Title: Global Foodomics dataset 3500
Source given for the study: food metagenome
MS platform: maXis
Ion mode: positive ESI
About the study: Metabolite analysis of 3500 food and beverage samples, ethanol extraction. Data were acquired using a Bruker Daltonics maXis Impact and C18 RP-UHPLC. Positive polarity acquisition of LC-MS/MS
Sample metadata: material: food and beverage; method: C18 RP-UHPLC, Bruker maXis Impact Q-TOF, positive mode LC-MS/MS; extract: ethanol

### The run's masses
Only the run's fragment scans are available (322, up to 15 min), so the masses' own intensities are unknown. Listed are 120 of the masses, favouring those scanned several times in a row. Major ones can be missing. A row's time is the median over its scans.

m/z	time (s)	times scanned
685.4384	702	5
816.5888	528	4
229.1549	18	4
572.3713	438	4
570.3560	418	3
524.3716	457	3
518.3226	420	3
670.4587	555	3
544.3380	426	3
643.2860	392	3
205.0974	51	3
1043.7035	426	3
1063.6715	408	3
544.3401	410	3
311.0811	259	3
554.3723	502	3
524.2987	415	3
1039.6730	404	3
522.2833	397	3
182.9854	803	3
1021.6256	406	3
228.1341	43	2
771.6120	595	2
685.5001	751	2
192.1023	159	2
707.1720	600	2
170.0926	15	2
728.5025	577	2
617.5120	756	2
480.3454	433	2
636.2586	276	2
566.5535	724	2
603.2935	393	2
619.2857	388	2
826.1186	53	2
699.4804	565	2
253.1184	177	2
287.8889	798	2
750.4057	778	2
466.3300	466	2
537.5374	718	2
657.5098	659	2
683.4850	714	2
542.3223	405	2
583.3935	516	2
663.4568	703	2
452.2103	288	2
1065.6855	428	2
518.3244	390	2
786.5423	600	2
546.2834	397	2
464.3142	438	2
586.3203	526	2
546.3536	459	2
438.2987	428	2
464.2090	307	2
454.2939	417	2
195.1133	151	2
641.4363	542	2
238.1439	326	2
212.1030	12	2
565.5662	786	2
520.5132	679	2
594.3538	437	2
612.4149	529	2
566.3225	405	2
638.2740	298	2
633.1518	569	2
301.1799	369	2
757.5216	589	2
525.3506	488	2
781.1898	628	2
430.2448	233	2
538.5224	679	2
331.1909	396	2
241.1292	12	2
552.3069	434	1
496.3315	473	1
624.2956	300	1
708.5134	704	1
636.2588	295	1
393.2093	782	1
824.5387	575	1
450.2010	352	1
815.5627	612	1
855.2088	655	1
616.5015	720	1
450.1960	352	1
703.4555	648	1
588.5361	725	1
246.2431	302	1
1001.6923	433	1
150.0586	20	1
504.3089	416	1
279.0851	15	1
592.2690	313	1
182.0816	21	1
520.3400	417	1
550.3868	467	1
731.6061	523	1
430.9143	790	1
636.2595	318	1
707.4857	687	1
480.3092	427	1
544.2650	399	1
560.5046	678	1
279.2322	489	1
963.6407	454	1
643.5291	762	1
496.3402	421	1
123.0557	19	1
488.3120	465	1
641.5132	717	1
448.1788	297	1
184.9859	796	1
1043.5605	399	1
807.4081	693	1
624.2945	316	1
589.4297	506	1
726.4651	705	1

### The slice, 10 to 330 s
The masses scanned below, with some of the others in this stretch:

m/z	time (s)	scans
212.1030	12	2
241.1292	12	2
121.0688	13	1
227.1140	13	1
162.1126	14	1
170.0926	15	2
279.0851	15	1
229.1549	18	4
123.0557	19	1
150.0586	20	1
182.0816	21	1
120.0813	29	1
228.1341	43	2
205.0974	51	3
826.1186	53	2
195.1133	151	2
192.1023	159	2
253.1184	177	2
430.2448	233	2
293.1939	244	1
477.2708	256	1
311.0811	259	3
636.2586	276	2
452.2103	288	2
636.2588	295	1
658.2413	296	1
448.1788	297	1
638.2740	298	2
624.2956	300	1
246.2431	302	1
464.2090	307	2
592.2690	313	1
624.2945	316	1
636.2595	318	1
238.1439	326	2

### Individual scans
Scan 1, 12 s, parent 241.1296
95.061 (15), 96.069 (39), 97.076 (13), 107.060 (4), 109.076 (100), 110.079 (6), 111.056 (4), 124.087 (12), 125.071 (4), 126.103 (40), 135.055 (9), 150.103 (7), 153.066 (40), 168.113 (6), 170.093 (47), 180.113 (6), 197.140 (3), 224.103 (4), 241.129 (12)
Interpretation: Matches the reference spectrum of Anserine. Formula C10H16N4O3, ion [M+H]+, structure Cn1cncc1CC(NC(=O)CCN)C(=O)O. A positional isomer or stereoisomer could give the same spectrum.
Peak assignments:
- 95.061 = C5H7N2+ from *Cc1cncn1C
- 97.076 = C5H9N2+ from *Cc1cncn1C
- 107.060 = C6H7N2+ loss of C4H10N2O3
- 109.076 = C6H9N2+ loss of C4H8N2O3
- 111.056 = C5H7N2O+ loss of C5H10N2O2
- 124.087 = C6H10N3+ loss of C4H7NO3
- 125.071 = C6H9N2O+ loss of C4H8N2O2
- 126.103 = C6H12N3+ loss of C4H5NO3
- 135.055 = C7H7N2O+ loss of C3H10N2O2
- 150.103 = C8H12N3+ loss of C2H5NO3
- 153.066 = C7H9N2O2+ from *C(Cc1cncn1C)C(=O)O
- 170.093 = C7H12N3O2+ from *NC(Cc1cncn1C)C(=O)O
- 197.140 = C9H17N4O+ loss of CO2
- 241.129 = C10H17N4O3+ (precursor)

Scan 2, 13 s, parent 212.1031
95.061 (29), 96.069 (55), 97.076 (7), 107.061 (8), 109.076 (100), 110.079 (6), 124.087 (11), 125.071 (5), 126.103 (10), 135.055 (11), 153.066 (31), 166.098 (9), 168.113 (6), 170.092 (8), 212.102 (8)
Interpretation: Likely N-Acetyl-3-methylhistidine, CC(=O)NC(Cc1cncn1C)C(=O)O (C9H13N3O3, [M+H]+). Class: Carboxylic acids and derivatives.
Peak assignments:
- 95.061 = C5H7N2+ from *Cc1cncn1C
- 107.061 = C6H7N2+ loss of C3H7NO3
- 109.076 = C6H9N2+ loss of C3H5NO3
- 124.087 = C6H10N3+ loss of C3H4O3
- 125.071 = C6H9N2O+ loss of C3H5NO2
- 126.103 = C6H12N3+ loss of C3H2O3
- 153.066 = C7H9N2O2+ from *C(Cc1cncn1C)C(=O)O
- 166.098 = C8H12N3O+ loss of CH2O2
- 168.113 = C8H14N3O+ loss of CO2
- 212.102 = C9H14N3O3+ (precursor)
Candidates for C9H13N3O3 [M+H]+, with the chance of each:
- 78% N-Acetyl-3-methylhistidine, CC(=O)NC(Cc1cncn1C)C(=O)O
- 3% N-Acetyl-1-methyl-histidine, CC(=O)NC(Cc1cn(C)cn1)C(=O)O
- 19% something else

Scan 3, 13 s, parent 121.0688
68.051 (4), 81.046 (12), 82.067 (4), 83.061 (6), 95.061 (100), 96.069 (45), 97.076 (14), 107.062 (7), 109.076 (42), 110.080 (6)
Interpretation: No confident match or formula.

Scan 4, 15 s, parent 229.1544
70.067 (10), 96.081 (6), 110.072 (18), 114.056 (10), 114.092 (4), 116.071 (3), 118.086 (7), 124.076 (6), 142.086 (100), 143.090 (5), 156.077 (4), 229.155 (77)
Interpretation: Likely Tmap, CC(C(=O)N1CCCC1C(=O)[O-])[N+](C)(C)C (C11H21N2O3, [M]+).
Peak assignments:
- 96.081 = C6H10N+ loss of C5H11NO3
- 114.056 = C5H8NO2+ loss of C6H13NO
- 118.086 = C5H12NO2+ loss of C6H9NO
- 124.076 = C7H10NO+ loss of C4H11NO2
- 142.086 = C7H12NO2+ loss of C4H9NO
- 229.155 = C11H21N2O3+ (precursor)
Candidates for C11H20N2O3 [M]+, with the chance of each:
- 77% Tmap, CC(C(=O)N1CCCC1C(=O)[O-])[N+](C)(C)C
- 23% something else

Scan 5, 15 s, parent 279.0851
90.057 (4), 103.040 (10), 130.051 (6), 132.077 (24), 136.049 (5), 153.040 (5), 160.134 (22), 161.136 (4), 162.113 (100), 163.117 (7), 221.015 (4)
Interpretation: Elutes with scan 1, and together they fit one molecule, C10H16N4O3, as [M+H]+ there and [M+K]+ here. So this ion is probably C10H16KN4O3+.

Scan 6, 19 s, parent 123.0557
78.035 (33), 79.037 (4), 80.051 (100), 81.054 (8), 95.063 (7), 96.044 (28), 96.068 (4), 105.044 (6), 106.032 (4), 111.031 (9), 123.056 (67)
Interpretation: Composition C6H7N2O+; not identified further. This scan alone may not settle the call.

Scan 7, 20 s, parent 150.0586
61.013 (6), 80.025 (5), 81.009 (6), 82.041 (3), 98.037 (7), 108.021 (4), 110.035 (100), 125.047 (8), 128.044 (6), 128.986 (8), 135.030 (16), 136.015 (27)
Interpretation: Best ion formula, uncertain: C5H12NO2S+. Some main peaks are unassigned, so the spectrum may be mixed.

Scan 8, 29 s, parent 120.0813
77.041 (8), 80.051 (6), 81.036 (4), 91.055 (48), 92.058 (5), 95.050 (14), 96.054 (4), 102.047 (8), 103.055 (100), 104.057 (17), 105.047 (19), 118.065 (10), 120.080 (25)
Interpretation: Composition C8H10N+; not identified further. This scan alone may not settle the call.
Peak assignments:
- 91.055 = C7H7+ loss of CH3N
- 103.055 = C8H7+ loss of NH3
- 120.080 = C8H10N+ (precursor)

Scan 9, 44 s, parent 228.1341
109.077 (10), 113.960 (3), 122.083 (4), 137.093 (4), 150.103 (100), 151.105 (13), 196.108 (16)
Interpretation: Best ion formula, uncertain: C10H18N3O3+. This ion alone may not settle the call.
Peak assignments:
- 109.077 = C6H9N2+ loss of C4H9NO3
- 150.103 = C8H12N3+ loss of C2H6O3
- 196.108 = C9H14N3O2+ loss of CH4O

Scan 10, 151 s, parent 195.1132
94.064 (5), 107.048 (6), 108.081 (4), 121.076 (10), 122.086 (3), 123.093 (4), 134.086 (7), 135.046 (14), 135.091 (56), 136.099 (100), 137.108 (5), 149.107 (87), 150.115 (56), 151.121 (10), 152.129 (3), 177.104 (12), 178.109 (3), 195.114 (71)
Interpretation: Best ion formula, uncertain: C10H15N2O2+. This spectrum alone may not be enough to confirm it.
Peak assignments:
- 121.076 = C7H9N2+ loss of C3H6O2
- 136.099 = C8H12N2+•
- 137.108 = C8H13N2+ loss of C2H2O2
- 149.107 = C9H13N2+ loss of CH2O2
- 150.115 = C9H14N2+•
- 177.104 = C10H13N2O+ loss of H2O
- 195.114 = C10H15N2O2+ (precursor)

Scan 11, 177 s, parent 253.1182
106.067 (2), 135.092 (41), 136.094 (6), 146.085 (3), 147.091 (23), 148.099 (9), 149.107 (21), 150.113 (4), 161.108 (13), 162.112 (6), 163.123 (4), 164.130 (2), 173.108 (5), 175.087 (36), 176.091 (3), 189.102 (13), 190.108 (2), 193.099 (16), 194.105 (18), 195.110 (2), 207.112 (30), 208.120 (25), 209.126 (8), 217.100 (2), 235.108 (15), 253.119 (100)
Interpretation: Losses from the precursor: H2O to 235.108, C2H4O2 to 193.099, CH2O2 + H2O to 189.102. Fragments with one fitting formula: 173.108 C11H13N2+, 161.108 C10H13N2+, 135.092 C8H11N2+.

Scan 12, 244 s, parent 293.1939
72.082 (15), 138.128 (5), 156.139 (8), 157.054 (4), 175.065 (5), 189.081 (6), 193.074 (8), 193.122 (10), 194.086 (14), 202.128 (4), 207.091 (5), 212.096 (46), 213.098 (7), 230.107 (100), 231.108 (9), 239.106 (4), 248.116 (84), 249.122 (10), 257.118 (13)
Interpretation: Fragments with one fitting formula: 138.128 C9H16N+, 72.082 C4H10N+.

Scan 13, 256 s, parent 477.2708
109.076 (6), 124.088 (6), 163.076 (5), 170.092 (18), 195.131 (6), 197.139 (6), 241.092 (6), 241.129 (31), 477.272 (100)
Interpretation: Best ion formula, uncertain: C24H37N4O6+. This scan alone may not settle the call.

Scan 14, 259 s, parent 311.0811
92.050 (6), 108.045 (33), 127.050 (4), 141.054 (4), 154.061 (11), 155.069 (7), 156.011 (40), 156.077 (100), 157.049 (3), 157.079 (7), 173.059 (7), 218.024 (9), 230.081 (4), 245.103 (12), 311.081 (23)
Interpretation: Likely Sulfadimethoxine, COc1cc(NS(=O)(=O)c2ccc(N)cc2)nc(OC)n1 (C12H14N4O4S, [M+H]+). Class: Benzene and substituted derivatives.
Peak assignments:
- 92.050 = C6H6N+ from *c1ccc(N)cc1
- 108.045 = C6H6NO+
- 154.061 = C6H8N3O2+ from *Nc1cc(OC)nc(OC)n1
- 156.011 = C6H6NO2S+ from *S(=O)(=O)c1ccc(N)cc1
- 156.077 = C6H10N3O2+ from *Nc1cc(OC)nc(OC)n1
- 218.024 = C6H8N3O4S+ from *S(=O)(=O)Nc1cc(OC)nc(OC)n1
- 311.081 = C12H15N4O4S+ (precursor)
Candidates for C12H14N4O4S [M+H]+, with the chance of each:
- 79% Sulfadimethoxine, COc1cc(NS(=O)(=O)c2ccc(N)cc2)nc(OC)n1
- 9% sulphamoprine, COc1cc(OC)nc(NS(=O)(=O)c2ccc(N)cc2)n1
- 5% Sulfadoxine, COc1ncnc(NS(=O)(=O)c2ccc(N)cc2)c1OC
- 7% something else

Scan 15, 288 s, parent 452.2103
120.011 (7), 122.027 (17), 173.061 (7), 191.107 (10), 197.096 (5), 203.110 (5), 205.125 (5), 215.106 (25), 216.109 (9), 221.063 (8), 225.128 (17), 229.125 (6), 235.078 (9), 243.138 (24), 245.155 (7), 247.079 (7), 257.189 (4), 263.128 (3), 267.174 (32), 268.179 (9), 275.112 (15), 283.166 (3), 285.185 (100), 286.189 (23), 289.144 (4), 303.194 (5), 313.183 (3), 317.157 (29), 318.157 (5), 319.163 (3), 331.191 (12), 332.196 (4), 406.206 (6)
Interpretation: Likely formula C23H33NO6S ([M+H]+, ion C23H34NO6S+). Class: Prenol lipids.
Peak assignments:
- 122.027 = C3H8NO2S+
- 173.061 = C11H9O2+
- 191.107 = C12H15O2+
- 197.096 = C14H13O+
- 225.128 = C16H17O+
- 245.155 = C16H21O2+
- 247.079 = C14H15O2S+
- 275.112 = C16H19O2S+ loss of C7H15NO4
- 285.185 = C19H25O2+ loss of C4H9NO4S
- 289.144 = C17H21O4+ loss of C6H13NO2S
- 317.157 = C19H25O2S+ loss of C4H9NO4
- 331.191 = C20H27O4+ loss of C3H7NO2S
- 406.206 = C22H32NO4S+ loss of CH2O2

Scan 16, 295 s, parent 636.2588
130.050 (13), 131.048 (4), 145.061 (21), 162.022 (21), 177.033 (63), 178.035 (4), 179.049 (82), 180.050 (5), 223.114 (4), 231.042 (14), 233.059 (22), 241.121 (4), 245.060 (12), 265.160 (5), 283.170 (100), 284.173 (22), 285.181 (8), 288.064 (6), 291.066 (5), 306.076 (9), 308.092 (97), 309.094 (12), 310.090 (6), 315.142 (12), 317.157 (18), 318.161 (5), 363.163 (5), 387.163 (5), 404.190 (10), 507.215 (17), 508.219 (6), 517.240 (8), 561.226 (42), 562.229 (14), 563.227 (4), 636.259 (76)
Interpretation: Best ion formula, uncertain: C30H42N3O10S+.
Peak assignments:
- 130.050 = C5H8NO3+
- 145.061 = C5H9N2O3+
- 177.033 = C5H9N2O3S+
- 245.060 = C9H13N2O4S+
- 285.181 = C14H25N2O4+
- 288.064 = C13H10N3O5+
- 306.076 = C10H16N3O6S+
- 308.092 = C10H18N3O6S+
- 404.190 = C22H30NO4S+
- 507.215 = C28H31N2O7+
- 517.240 = C27H37N2O6S+ loss of C3H5NO4
- 636.259 = C30H42N3O10S+ (precursor)

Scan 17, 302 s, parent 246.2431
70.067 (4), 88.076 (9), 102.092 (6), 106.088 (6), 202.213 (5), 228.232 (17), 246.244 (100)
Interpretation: Composition C14H32NO2+; not identified further. This scan alone may not settle the call.

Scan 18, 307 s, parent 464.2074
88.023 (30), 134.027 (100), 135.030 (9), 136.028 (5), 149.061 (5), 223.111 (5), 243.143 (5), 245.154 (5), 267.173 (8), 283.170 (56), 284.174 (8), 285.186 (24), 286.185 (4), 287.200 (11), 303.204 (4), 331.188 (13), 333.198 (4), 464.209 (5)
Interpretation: Candidate ion formulas, none certain: C19H34N3O8S+ 0.10.

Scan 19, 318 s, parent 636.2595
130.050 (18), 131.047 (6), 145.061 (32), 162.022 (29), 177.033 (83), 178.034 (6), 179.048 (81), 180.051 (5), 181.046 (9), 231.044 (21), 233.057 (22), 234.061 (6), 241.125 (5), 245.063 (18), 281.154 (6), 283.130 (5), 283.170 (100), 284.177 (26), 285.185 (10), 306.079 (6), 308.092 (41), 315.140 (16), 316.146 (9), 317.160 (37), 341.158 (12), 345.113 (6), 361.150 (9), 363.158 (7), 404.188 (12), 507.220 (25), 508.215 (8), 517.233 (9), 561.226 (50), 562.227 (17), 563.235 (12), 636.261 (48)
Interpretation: Best ion formula, uncertain: C30H42N3O10S+. Class: Carboxylic acids and derivatives.
Peak assignments:
- 130.050 = C5H8NO3+
- 145.061 = C5H9N2O3+
- 181.046 = C4H9N2O6+
- 233.057 = C11H9N2O4+
- 283.130 = C13H19N2O5+
- 284.177 = C17H22N3O+
- 306.079 = C18H12NO4+
- 308.092 = C10H18N3O6S+
- 316.146 = C20H18N3O+
- 317.160 = C19H25O2S+
- 363.158 = C18H23N2O6+
- 507.220 = C25H35N2O7S+ loss of C5H7NO3
- 508.215 = C24H34N3O7S+ loss of C6H8O3
- 563.235 = C29H39O9S+ loss of CH3N3O
- 636.261 = C30H42N3O10S+ (precursor)

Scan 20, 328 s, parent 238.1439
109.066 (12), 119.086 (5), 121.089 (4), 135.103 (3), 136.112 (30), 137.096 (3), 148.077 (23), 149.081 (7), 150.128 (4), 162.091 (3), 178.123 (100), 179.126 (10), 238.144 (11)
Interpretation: Likely formula C13H19NO3 ([M+H]+, ion C13H20NO3+). This scan alone may not settle the call.
Peak assignments:
- 109.066 = C7H9O+ loss of C6H11NO2
- 119.086 = C9H11+ loss of C4H9NO3
- 136.112 = C9H14N+ loss of C4H6O3
- 148.077 = C9H10NO+ loss of C4H10O2
- 178.123 = C11H16NO+ loss of C2H4O2
- 238.144 = C13H20NO3+ (precursor)

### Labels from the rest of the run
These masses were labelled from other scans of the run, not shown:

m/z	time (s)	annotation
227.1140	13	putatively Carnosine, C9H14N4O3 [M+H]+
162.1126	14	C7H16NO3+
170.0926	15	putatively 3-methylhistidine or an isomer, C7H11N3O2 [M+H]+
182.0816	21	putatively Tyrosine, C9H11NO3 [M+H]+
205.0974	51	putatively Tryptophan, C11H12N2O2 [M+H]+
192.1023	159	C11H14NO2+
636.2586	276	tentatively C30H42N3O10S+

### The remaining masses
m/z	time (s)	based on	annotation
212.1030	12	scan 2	likely N-Acetyl-3-methylhistidine, C9H13N3O3 [M+H]+
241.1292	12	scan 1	putatively Anserine, C10H16N4O3 [M+H]+
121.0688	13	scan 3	unlabelled
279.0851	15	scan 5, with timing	probably [M+K]+ of the molecule that gives 241.1292 (putatively Anserine)
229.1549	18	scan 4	likely Tmap, C11H21N2O3 [M]+
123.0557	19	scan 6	probably C6H7N2O+
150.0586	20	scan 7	tentatively C5H12NO2S+ (the spectrum may be mixed)
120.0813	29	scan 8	probably C8H10N+
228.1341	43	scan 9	tentatively C10H18N3O3+
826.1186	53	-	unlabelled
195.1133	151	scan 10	tentatively C10H15N2O2+
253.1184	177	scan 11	unlabelled
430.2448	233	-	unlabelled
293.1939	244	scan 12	unlabelled
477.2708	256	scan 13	tentatively C24H37N4O6+
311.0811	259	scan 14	likely Sulfadimethoxine, C12H14N4O4S [M+H]+, often an added standard
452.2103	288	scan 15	probably C23H33NO6S [M+H]+
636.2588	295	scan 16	tentatively C30H42N3O10S+
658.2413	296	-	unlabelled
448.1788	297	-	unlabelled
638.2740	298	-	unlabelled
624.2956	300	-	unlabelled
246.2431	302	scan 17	probably C14H32NO2+
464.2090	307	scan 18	unlabelled
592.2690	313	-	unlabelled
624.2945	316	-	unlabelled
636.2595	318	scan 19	tentatively C30H42N3O10S+
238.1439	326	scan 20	probably C13H19NO3 [M+H]+

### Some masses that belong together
- At 12 s, 2 masses probably come from one molecule, putatively Anserine (C10H16N4O3): 241.1292 [M+H]+ and 279.0851 [M+K]+.